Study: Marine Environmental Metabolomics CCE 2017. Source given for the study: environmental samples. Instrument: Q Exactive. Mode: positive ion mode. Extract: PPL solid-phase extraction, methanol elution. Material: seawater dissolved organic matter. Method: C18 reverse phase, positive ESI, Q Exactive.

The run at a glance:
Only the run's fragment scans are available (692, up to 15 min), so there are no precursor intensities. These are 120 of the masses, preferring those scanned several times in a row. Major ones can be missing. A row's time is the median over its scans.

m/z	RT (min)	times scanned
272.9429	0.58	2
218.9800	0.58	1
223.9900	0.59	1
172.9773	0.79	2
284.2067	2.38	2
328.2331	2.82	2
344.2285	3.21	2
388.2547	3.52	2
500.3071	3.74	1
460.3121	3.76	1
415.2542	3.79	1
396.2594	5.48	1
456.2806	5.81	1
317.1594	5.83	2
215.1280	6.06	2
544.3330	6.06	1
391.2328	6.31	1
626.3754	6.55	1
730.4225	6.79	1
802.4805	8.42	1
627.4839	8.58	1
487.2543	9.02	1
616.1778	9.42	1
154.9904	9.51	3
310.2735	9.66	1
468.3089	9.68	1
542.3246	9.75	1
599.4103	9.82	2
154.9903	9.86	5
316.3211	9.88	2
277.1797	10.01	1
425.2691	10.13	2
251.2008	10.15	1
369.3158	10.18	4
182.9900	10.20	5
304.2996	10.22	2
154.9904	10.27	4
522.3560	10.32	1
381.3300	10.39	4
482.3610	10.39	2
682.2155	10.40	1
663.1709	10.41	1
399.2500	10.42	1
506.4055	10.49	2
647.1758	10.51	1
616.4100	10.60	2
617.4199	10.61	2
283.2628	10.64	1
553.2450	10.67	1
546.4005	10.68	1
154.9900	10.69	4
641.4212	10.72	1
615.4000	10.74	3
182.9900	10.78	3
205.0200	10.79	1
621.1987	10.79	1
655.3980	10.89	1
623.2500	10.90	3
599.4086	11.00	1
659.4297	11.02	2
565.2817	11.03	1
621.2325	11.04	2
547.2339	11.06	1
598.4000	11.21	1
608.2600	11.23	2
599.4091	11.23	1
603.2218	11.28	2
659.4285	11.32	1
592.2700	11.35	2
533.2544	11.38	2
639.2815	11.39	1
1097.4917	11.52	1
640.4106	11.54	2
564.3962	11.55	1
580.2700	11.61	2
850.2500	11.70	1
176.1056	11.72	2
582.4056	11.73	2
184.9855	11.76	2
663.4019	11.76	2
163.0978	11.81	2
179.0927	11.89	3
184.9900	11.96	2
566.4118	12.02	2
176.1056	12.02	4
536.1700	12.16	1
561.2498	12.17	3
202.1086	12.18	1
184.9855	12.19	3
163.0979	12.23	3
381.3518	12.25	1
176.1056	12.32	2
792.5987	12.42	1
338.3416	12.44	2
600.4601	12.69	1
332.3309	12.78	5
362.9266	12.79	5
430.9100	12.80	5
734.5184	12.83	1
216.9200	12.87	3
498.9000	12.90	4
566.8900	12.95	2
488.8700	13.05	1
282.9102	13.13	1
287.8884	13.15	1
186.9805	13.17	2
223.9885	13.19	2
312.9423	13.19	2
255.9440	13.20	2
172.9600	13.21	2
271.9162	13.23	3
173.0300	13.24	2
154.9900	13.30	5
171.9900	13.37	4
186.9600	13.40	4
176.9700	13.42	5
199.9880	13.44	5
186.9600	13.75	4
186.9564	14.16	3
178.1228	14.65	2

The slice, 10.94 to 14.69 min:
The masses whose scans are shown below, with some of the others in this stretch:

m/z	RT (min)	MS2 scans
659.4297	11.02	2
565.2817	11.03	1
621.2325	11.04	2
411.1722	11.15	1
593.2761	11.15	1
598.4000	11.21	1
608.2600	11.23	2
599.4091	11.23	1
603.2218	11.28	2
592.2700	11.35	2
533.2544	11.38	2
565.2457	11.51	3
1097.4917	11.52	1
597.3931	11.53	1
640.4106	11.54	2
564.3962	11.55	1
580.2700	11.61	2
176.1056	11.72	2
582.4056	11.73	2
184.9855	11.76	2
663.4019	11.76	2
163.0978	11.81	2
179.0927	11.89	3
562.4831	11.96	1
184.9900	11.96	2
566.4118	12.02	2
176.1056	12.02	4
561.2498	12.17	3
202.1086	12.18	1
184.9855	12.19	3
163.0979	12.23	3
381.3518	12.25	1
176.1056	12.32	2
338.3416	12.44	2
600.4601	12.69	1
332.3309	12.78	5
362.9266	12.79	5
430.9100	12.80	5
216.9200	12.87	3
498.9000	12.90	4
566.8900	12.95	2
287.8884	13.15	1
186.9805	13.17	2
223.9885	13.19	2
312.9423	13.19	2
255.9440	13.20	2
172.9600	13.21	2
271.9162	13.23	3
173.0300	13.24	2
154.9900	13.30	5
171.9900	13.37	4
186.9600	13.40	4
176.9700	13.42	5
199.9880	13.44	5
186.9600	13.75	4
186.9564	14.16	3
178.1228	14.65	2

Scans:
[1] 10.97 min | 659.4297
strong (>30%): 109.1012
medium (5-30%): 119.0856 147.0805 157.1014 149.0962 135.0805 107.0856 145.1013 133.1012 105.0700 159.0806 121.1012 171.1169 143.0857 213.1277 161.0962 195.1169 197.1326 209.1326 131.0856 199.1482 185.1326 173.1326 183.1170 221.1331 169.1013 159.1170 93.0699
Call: C42H58O6, seen as [M+H]+. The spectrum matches Fucoxanthin, C12(C)CC(O)CC(C)(C)C1(CC(=O)C(C)=CC=CC(C)=CC=CC=C(C)C=CC=C(C)C=C=C1C(C)(C)CC(OC(C)=O)CC1(C)O)O2 (MSI level 2). Compound class: Lipids and lipid-like molecules > Prenol lipids.
Peak formulas, by exact mass: 221.1331 C17H17+ | 213.1277 C15H17O+ | 209.1326 C16H17+ | 199.1482 C15H19+ | 197.1326 C15H17+ | 195.1169 C15H15+ | 185.1326 C14H17+ | 183.1170 C14H15+ | 173.1326 C13H17+ | 171.1169 C13H15+ | 169.1013 C13H13+ | 161.0962 C11H13O+ | 159.1170 C12H15+ | 159.0806 C11H11O+ | 157.1014 C12H13+ | 149.0962 C10H13O+ | 147.0805 C10H11O+ | 145.1013 C11H13+ | 143.0857 C11H11+ | 135.0805 C9H11O+ | 133.1012 C10H13+ | 131.0856 C10H11+ | 121.1012 C9H13+ | 119.0856 C9H11+ | 109.1012 C8H13+ | 107.0856 C8H11+ | 105.0700 C8H9+ | 93.0699 C7H9+

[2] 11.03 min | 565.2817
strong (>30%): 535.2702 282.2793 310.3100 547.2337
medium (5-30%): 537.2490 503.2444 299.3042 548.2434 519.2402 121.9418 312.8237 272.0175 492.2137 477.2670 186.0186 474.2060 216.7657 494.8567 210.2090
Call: Losses from the precursor: C2H4 to 537.2490, CH2O to 535.2702, C2H6O to 519.2402. No confident formula. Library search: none.

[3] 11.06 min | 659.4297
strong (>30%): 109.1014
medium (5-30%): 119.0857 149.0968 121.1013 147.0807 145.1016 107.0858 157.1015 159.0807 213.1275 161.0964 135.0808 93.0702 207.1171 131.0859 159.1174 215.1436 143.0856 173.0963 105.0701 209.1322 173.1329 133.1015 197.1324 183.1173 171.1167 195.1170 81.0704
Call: Neutral formula C42H58O6 ([M+H]+); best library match Fucoxanthin, SMILES CC(=O)OC1CC(C)(C)C(=C=CC(C)=CC=CC(C)=CC=CC=C(C)C=CC=C(C)C(=O)CC23OC2(C)CC(O)CC3(C)C)C(C)(O)C1. Class: Prenol lipids.
Peak formulas, by exact mass: 215.1436 C15H19O+ | 213.1275 C15H17O+ | 209.1322 C16H17+ | 207.1171 C16H15+ | 197.1324 C15H17+ | 195.1170 C15H15+ | 183.1173 C14H15+ | 173.1329 C13H17+ | 173.0963 C12H13O+ | 171.1167 C13H15+ | 161.0964 C11H13O+ | 159.1174 C12H15+ | 159.0807 C11H11O+ | 157.1015 C12H13+ | 149.0968 C10H13O+ | 147.0807 C10H11O+ | 145.1016 C11H13+ | 143.0856 C11H11+ | 135.0808 C9H11O+ | 133.1015 C10H13+ | 131.0859 C10H11+ | 121.1013 C9H13+ | 119.0857 C9H11+ | 109.1014 C8H13+ | 107.0858 C8H11+ | 105.0701 C8H9+ | 93.0702 C7H9+ | 81.0704 C6H9+

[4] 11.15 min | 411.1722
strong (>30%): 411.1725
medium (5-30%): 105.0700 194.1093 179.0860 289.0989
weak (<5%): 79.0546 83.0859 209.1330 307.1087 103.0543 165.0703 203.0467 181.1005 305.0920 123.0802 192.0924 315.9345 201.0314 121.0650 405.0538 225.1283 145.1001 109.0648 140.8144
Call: Likely formula C24H27O4P ([M+H]+, ion C24H28O4P+). Likely class: Organic phosphoric acids and derivatives.
Peak formulas, by exact mass: 411.1725 C24H28O4P+ (precursor) | 307.1087 C16H20O4P+ | 289.0989 C16H18O3P+ | 225.1283 C16H17O+ | 209.1330 C16H17+ | 203.0467 C8H12O4P+ | 201.0314 C8H10O4P+ | 194.1093 C15H14+• | 181.1005 C14H13+ | 179.0860 C14H11+ | 165.0703 C13H9+ | 123.0802 C8H11O+ | 121.0650 C8H9O+ | 109.0648 C7H9O+ | 105.0700 C8H9+ | 103.0543 C8H7+ | 83.0859 C6H11+ | 79.0546 C6H7+

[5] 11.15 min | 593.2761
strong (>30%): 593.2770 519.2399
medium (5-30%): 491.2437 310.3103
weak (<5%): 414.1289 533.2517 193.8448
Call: Likely formula C35H36N4O5 ([M+H]+, ion C35H37N4O5+). Likely class: Tetrapyrroles and derivatives.
Peak formulas, by exact mass: 593.2770 C35H37N4O5+ (precursor) | 519.2399 C32H31N4O3+ (C3H6O2 lost) | 491.2437 C31H31N4O2+

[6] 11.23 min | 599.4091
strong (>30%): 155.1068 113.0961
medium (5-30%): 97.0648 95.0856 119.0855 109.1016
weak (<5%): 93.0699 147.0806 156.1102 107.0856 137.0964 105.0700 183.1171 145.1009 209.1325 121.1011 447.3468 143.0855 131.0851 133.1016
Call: Tentative composition C40H55O4+.
Peak formulas, by exact mass: 155.1068 C9H15O2+ | 147.0806 C10H11O+ | 119.0855 C9H11+ | 113.0961 C7H13O+ | 109.1016 C8H13+ | 97.0648 C6H9O+ | 95.0856 C7H11+ | 93.0699 C7H9+

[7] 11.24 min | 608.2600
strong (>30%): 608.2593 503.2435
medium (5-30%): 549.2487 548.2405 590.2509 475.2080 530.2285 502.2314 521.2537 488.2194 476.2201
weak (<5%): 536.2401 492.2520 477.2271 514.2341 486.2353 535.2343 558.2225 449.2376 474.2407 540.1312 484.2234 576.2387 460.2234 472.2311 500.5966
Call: Losses from the precursor: H2O to 590.2509. Tentative formulas, best first: C28H44NNaO10P+, score 0.48. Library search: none.

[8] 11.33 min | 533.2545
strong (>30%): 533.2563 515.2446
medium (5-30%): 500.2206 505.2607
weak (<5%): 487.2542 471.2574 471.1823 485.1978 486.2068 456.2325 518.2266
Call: Likely formula C33H32N4O3 ([M+H]+, ion C33H33N4O3+). Likely class: Tetrapyrroles and derivatives.
Peak formulas, by exact mass: 533.2563 C33H33N4O3+ (precursor) | 515.2446 C33H31N4O2+ (H2O lost) | 505.2607 C32H33N4O2+ (CO lost) | 500.2206 C32H28N4O2+•

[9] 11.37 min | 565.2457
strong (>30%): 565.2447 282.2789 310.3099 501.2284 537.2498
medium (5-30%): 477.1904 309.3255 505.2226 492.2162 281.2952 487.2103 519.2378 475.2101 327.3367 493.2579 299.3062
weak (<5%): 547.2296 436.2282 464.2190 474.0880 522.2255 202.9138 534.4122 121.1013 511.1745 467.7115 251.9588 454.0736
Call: Tentative composition C33H33N4O5+.

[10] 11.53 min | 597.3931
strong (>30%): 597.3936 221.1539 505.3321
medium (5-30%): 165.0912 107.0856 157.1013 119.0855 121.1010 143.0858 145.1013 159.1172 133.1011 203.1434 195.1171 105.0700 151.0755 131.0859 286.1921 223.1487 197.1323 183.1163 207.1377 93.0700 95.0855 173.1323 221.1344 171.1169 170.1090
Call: Tentative composition C40H53O4+. Likely class: Prenol lipids.
Peak formulas, by exact mass: 597.3936 C40H53O4+ (precursor) | 505.3321 C33H45O4+ (C7H8 lost) | 286.1921 C19H26O2+• | 223.1487 C17H19+ | 221.1539 C14H21O2+ | 207.1377 C13H19O2+ | 203.1434 C14H19O+ | 197.1323 C15H17+ | 195.1171 C15H15+ | 183.1163 C14H15+ | 173.1323 C13H17+ | 171.1169 C13H15+ | 170.1090 C13H14+• | 165.0912 C10H13O2+ | 159.1172 C12H15+ | 157.1013 C12H13+ | 151.0755 C9H11O2+ | 145.1013 C11H13+ | 143.0858 C11H11+ | 133.1011 C10H13+ | 131.0859 C10H11+ | 121.1010 C9H13+ | 119.0855 C9H11+ | 107.0856 C8H11+ | 105.0700 C8H9+ | 95.0855 C7H11+ | 93.0700 C7H9+

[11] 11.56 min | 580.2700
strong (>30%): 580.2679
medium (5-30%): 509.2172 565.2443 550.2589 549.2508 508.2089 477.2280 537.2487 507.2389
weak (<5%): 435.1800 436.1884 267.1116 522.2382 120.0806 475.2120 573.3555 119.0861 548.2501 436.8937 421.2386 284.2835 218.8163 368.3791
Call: Losses from the precursor: CH2O to 550.2589. By mass alone: 120.0806 C8H10N+, 119.0861 C9H11+. No confident formula. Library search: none.

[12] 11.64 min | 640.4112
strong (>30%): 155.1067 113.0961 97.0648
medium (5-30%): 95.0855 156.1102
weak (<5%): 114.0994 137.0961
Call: By mass alone: 155.1067 C9H15O2+, 113.0961 C7H13O+, 97.0648 C6H9O+, 95.0855 C7H11+. Tentative formulas, best first: C40H54N3O4+, score 0.33. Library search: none.

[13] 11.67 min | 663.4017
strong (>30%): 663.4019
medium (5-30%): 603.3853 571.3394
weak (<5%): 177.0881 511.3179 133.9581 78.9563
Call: Likely formula C42H56O5 ([M+Na]+, ion C42H56NaO5+). Likely class: Prenol lipids.
Peak formulas, by exact mass: 663.4019 C42H56NaO5+ (precursor) | 603.3853 C42H51O3+ | 571.3394 C35H48NaO5+ (C7H8 lost) | 511.3179 C33H44NaO3+ | 177.0881 C9H14NaO2+
Chance of each structure for C42H56O5 [M+Na]+: Crassostreaxanthin A acetate, CC(=O)CC1CC(C)C(C)(CC(=O)C(C)=CC=CC(C)=CC=CC=C(C)C=CC=C(C)C#CC2=C(C)CC(OC(C)=O)CC2(C)C)O1 (0.33) | something else (0.67)

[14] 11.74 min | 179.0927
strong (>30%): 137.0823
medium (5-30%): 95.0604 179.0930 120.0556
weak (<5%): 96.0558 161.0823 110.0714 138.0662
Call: Ion formula C8H11N4O+; adduct and structure open.
Peak formulas, by exact mass: 179.0930 C8H11N4O+ (precursor) | 137.0823 C6H9N4+ (C2H2O lost) | 120.0556 C6H6N3+ (C2H5NO lost) | 95.0604 C5H7N2+ (C3H4N2O lost)

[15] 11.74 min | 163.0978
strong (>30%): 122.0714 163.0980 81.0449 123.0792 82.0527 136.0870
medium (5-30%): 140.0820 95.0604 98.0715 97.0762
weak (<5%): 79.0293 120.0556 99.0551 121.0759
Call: Ion formula C8H11N4+; adduct and structure open.
Peak formulas, by exact mass: 163.0980 C8H11N4+ (precursor) | 136.0870 C7H10N3+ (HCN lost) | 123.0792 C6H9N3+• | 122.0714 C6H8N3+ (C2H3N lost) | 98.0715 C4H8N3+ (C4H3N lost) | 97.0762 C5H9N2+ (C3H2N2 lost) | 95.0604 C5H7N2+ (C3H4N2 lost) | 81.0449 C4H5N2+ (C4H6N2 lost)

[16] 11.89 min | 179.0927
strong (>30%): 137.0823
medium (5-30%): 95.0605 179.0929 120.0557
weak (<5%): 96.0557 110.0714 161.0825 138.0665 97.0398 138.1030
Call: Ion formula C8H11N4O+; adduct and structure open.
Peak formulas, by exact mass: 179.0929 C8H11N4O+ (precursor) | 137.0823 C6H9N4+ (C2H2O lost) | 120.0557 C6H6N3+ (C2H5NO lost) | 96.0557 C4H6N3+ (C4H5NO lost) | 95.0605 C5H7N2+ (C3H4N2O lost)

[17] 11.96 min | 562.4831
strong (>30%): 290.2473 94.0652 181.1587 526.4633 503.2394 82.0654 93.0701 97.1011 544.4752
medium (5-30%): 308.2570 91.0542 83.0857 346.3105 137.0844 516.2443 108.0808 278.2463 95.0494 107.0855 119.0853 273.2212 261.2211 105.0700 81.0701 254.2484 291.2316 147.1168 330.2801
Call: Tentative composition C35H64NO4+.
Peak formulas, by exact mass: 526.4633 C35H60NO2+ (2 H2O lost) | 346.3105 C23H40NO+ | 330.2801 C22H36NO+ | 291.2316 C19H31O2+ | 290.2473 C19H32NO+ | 273.2212 C19H29O+ | 261.2211 C18H29O+ | 254.2484 C16H32NO+ | 181.1587 C12H21O+ | 147.1168 C11H15+ | 137.0844 C8H11NO+• | 119.0853 C9H11+ | 108.0808 C7H10N+ | 107.0855 C8H11+ | 105.0700 C8H9+ | 97.1011 C7H13+ | 95.0494 C6H7O+ | 94.0652 C6H8N+ | 93.0701 C7H9+ | 91.0542 C7H7+ | 83.0857 C6H11+ | 82.0654 C5H8N+ | 81.0701 C6H9+

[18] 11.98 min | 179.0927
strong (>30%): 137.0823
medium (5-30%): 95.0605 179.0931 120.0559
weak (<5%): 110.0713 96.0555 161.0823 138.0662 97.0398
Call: Ion formula C8H11N4O+; adduct and structure open.
Peak formulas, by exact mass: 179.0931 C8H11N4O+ (precursor) | 137.0823 C6H9N4+ (C2H2O lost) | 120.0559 C6H6N3+ (C2H5NO lost) | 110.0713 C5H8N3+ (C3H3NO lost) | 95.0605 C5H7N2+ (C3H4N2O lost)

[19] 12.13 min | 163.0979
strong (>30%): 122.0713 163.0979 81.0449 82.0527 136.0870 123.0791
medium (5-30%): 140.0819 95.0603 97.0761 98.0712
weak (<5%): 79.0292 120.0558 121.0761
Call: Ion formula C8H11N4+; adduct and structure open.
Peak formulas, by exact mass: 163.0979 C8H11N4+ (precursor) | 136.0870 C7H10N3+ (HCN lost) | 123.0791 C6H9N3+• | 122.0713 C6H8N3+ (C2H3N lost) | 98.0712 C4H8N3+ (C4H3N lost) | 97.0761 C5H9N2+ (C3H2N2 lost) | 95.0603 C5H7N2+ (C3H4N2 lost) | 81.0449 C4H5N2+ (C4H6N2 lost)

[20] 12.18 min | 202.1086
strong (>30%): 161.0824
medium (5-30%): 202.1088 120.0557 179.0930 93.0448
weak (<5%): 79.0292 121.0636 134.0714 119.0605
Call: Ion formula C10H12N5+; adduct and structure open.
Peak formulas, by exact mass: 202.1088 C10H12N5+ (precursor) | 161.0824 C8H9N4+ (C2H3N lost) | 120.0557 C6H6N3+ (C4H6N2 lost) | 93.0448 C5H5N2+ | 79.0292 C4H3N2+

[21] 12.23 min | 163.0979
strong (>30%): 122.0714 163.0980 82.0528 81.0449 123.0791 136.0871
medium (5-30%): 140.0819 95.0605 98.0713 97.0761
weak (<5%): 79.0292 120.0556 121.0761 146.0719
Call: Ion formula C8H11N4+; adduct and structure open.
Peak formulas, by exact mass: 163.0980 C8H11N4+ (precursor) | 136.0871 C7H10N3+ (HCN lost) | 123.0791 C6H9N3+• | 122.0714 C6H8N3+ (C2H3N lost) | 98.0713 C4H8N3+ (C4H3N lost) | 97.0761 C5H9N2+ (C3H2N2 lost) | 95.0605 C5H7N2+ (C3H4N2 lost) | 81.0449 C4H5N2+ (C4H6N2 lost)

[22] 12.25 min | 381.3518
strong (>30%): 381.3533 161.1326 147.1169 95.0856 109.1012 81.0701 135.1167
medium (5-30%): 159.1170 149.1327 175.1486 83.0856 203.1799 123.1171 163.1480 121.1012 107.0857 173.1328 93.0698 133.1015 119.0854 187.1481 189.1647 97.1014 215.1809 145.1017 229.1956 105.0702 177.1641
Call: Ion formula C28H45+; adduct and structure open. Likely class: Steroids and steroid derivatives.
Peak formulas, by exact mass: 381.3533 C28H45+ (precursor) | 229.1956 C17H25+ | 203.1799 C15H23+ | 189.1647 C14H21+ | 187.1481 C14H19+ | 177.1641 C13H21+ | 175.1486 C13H19+ | 173.1328 C13H17+ | 163.1480 C12H19+ | 161.1326 C12H17+ | 159.1170 C12H15+ | 149.1327 C11H17+ | 147.1169 C11H15+ | 145.1017 C11H13+ | 135.1167 C10H15+ | 133.1015 C10H13+ | 123.1171 C9H15+ | 121.1012 C9H13+ | 119.0854 C9H11+ | 109.1012 C8H13+ | 107.0857 C8H11+ | 105.0702 C8H9+ | 97.1014 C7H13+ | 95.0856 C7H11+ | 93.0698 C7H9+ | 83.0856 C6H11+ | 81.0701 C6H9+

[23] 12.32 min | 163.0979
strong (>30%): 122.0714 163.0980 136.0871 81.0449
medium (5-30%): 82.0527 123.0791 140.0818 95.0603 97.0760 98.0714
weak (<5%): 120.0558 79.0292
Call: Ion formula C8H11N4+; adduct and structure open.
Peak formulas, by exact mass: 163.0980 C8H11N4+ (precursor) | 136.0871 C7H10N3+ (HCN lost) | 123.0791 C6H9N3+• | 122.0714 C6H8N3+ (C2H3N lost) | 98.0714 C4H8N3+ (C4H3N lost) | 97.0760 C5H9N2+ (C3H2N2 lost) | 95.0603 C5H7N2+ (C3H4N2 lost) | 81.0449 C4H5N2+ (C4H6N2 lost)

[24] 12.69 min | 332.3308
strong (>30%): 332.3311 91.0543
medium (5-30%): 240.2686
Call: Benzyl-dimethyl-tetradecylammonium, CCCCCCCCCCCCCC[N+](C)(C)Cc1ccccc1 or a close isomer (C23H42N, [M]+). Likely class: Benzene and substituted derivatives.
Peak formulas, by exact mass: 332.3311 C23H42N+ (precursor) | 240.2686 C16H34N+ (C7H8 lost) | 91.0543 C7H7+

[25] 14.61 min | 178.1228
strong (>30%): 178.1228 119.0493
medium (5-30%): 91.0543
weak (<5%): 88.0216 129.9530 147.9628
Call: Ion formula C11H16NO+; adduct and structure open.
Peak formulas, by exact mass: 178.1228 C11H16NO+ (precursor) | 119.0493 C8H7O+ (C3H9N lost) | 91.0543 C7H7+ (C4H9NO lost)
Chance of each structure for C11H16NO [M]+: [(E)-2-(4-hydroxyphenyl)ethenyl]-trimethylazanium, C[N+](C)(C)C=Cc1ccc(O)cc1 (0.12) | trimethyl(phenacyl)azanium, C[N+](C)(C)CC(=O)c1ccccc1 (0.10) | trimethyl-(4-methylbenzoyl)azanium, Cc1ccc(C(=O)[N+](C)(C)C)cc1 (0.06) | (2-formylphenyl)methyl-trimethylazanium, C[N+](C)(C)Cc1ccccc1C=O (0.05) | something else (0.67)

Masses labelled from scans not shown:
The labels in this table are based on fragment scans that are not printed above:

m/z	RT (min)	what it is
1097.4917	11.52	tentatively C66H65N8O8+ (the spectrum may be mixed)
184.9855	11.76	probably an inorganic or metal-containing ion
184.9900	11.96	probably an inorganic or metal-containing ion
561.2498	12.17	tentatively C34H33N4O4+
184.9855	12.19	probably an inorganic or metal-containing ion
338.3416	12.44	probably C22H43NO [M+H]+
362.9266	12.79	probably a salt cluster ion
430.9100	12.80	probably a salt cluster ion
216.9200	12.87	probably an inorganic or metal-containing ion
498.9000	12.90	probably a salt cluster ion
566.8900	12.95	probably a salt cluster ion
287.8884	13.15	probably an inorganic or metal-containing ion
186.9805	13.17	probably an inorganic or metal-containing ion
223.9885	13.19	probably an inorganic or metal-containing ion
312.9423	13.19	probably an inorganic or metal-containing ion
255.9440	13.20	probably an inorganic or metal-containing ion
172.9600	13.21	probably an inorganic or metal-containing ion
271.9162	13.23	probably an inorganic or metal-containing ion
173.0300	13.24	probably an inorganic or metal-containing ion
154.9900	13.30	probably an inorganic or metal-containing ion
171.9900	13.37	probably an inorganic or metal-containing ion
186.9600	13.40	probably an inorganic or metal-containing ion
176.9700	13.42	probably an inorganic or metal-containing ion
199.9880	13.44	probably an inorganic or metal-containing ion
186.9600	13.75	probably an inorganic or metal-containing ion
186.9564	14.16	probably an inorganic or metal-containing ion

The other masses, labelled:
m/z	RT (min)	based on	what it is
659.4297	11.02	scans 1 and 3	putatively Fucoxanthin, C42H58O6 [M+H]+
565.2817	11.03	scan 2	unlabelled
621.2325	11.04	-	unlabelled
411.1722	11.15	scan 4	probably C24H27O4P [M+H]+
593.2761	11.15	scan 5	probably C35H36N4O5 [M+H]+
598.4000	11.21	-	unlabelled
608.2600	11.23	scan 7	unlabelled
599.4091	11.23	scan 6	tentatively C40H55O4+
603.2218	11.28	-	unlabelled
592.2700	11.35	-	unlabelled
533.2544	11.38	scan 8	probably C33H32N4O3 [M+H]+
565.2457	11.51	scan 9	tentatively C33H33N4O5+
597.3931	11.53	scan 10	tentatively C40H53O4+
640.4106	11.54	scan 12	unlabelled
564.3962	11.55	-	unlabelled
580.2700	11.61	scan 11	unlabelled
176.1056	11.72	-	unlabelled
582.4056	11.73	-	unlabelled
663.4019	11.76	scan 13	probably C42H56O5 [M+Na]+
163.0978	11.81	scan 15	C8H11N4+
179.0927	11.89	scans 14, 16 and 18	C8H11N4O+
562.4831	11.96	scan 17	tentatively C35H64NO4+
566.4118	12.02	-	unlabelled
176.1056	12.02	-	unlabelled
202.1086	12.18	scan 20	C10H12N5+
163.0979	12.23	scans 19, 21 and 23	C8H11N4+
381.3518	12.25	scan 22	C28H45+
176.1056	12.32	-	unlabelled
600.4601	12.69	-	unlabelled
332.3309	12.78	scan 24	Benzyl-dimethyl-tetradecylammonium or an isomer, C23H42N [M]+, usually a lab contaminant
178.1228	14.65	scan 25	C11H16NO+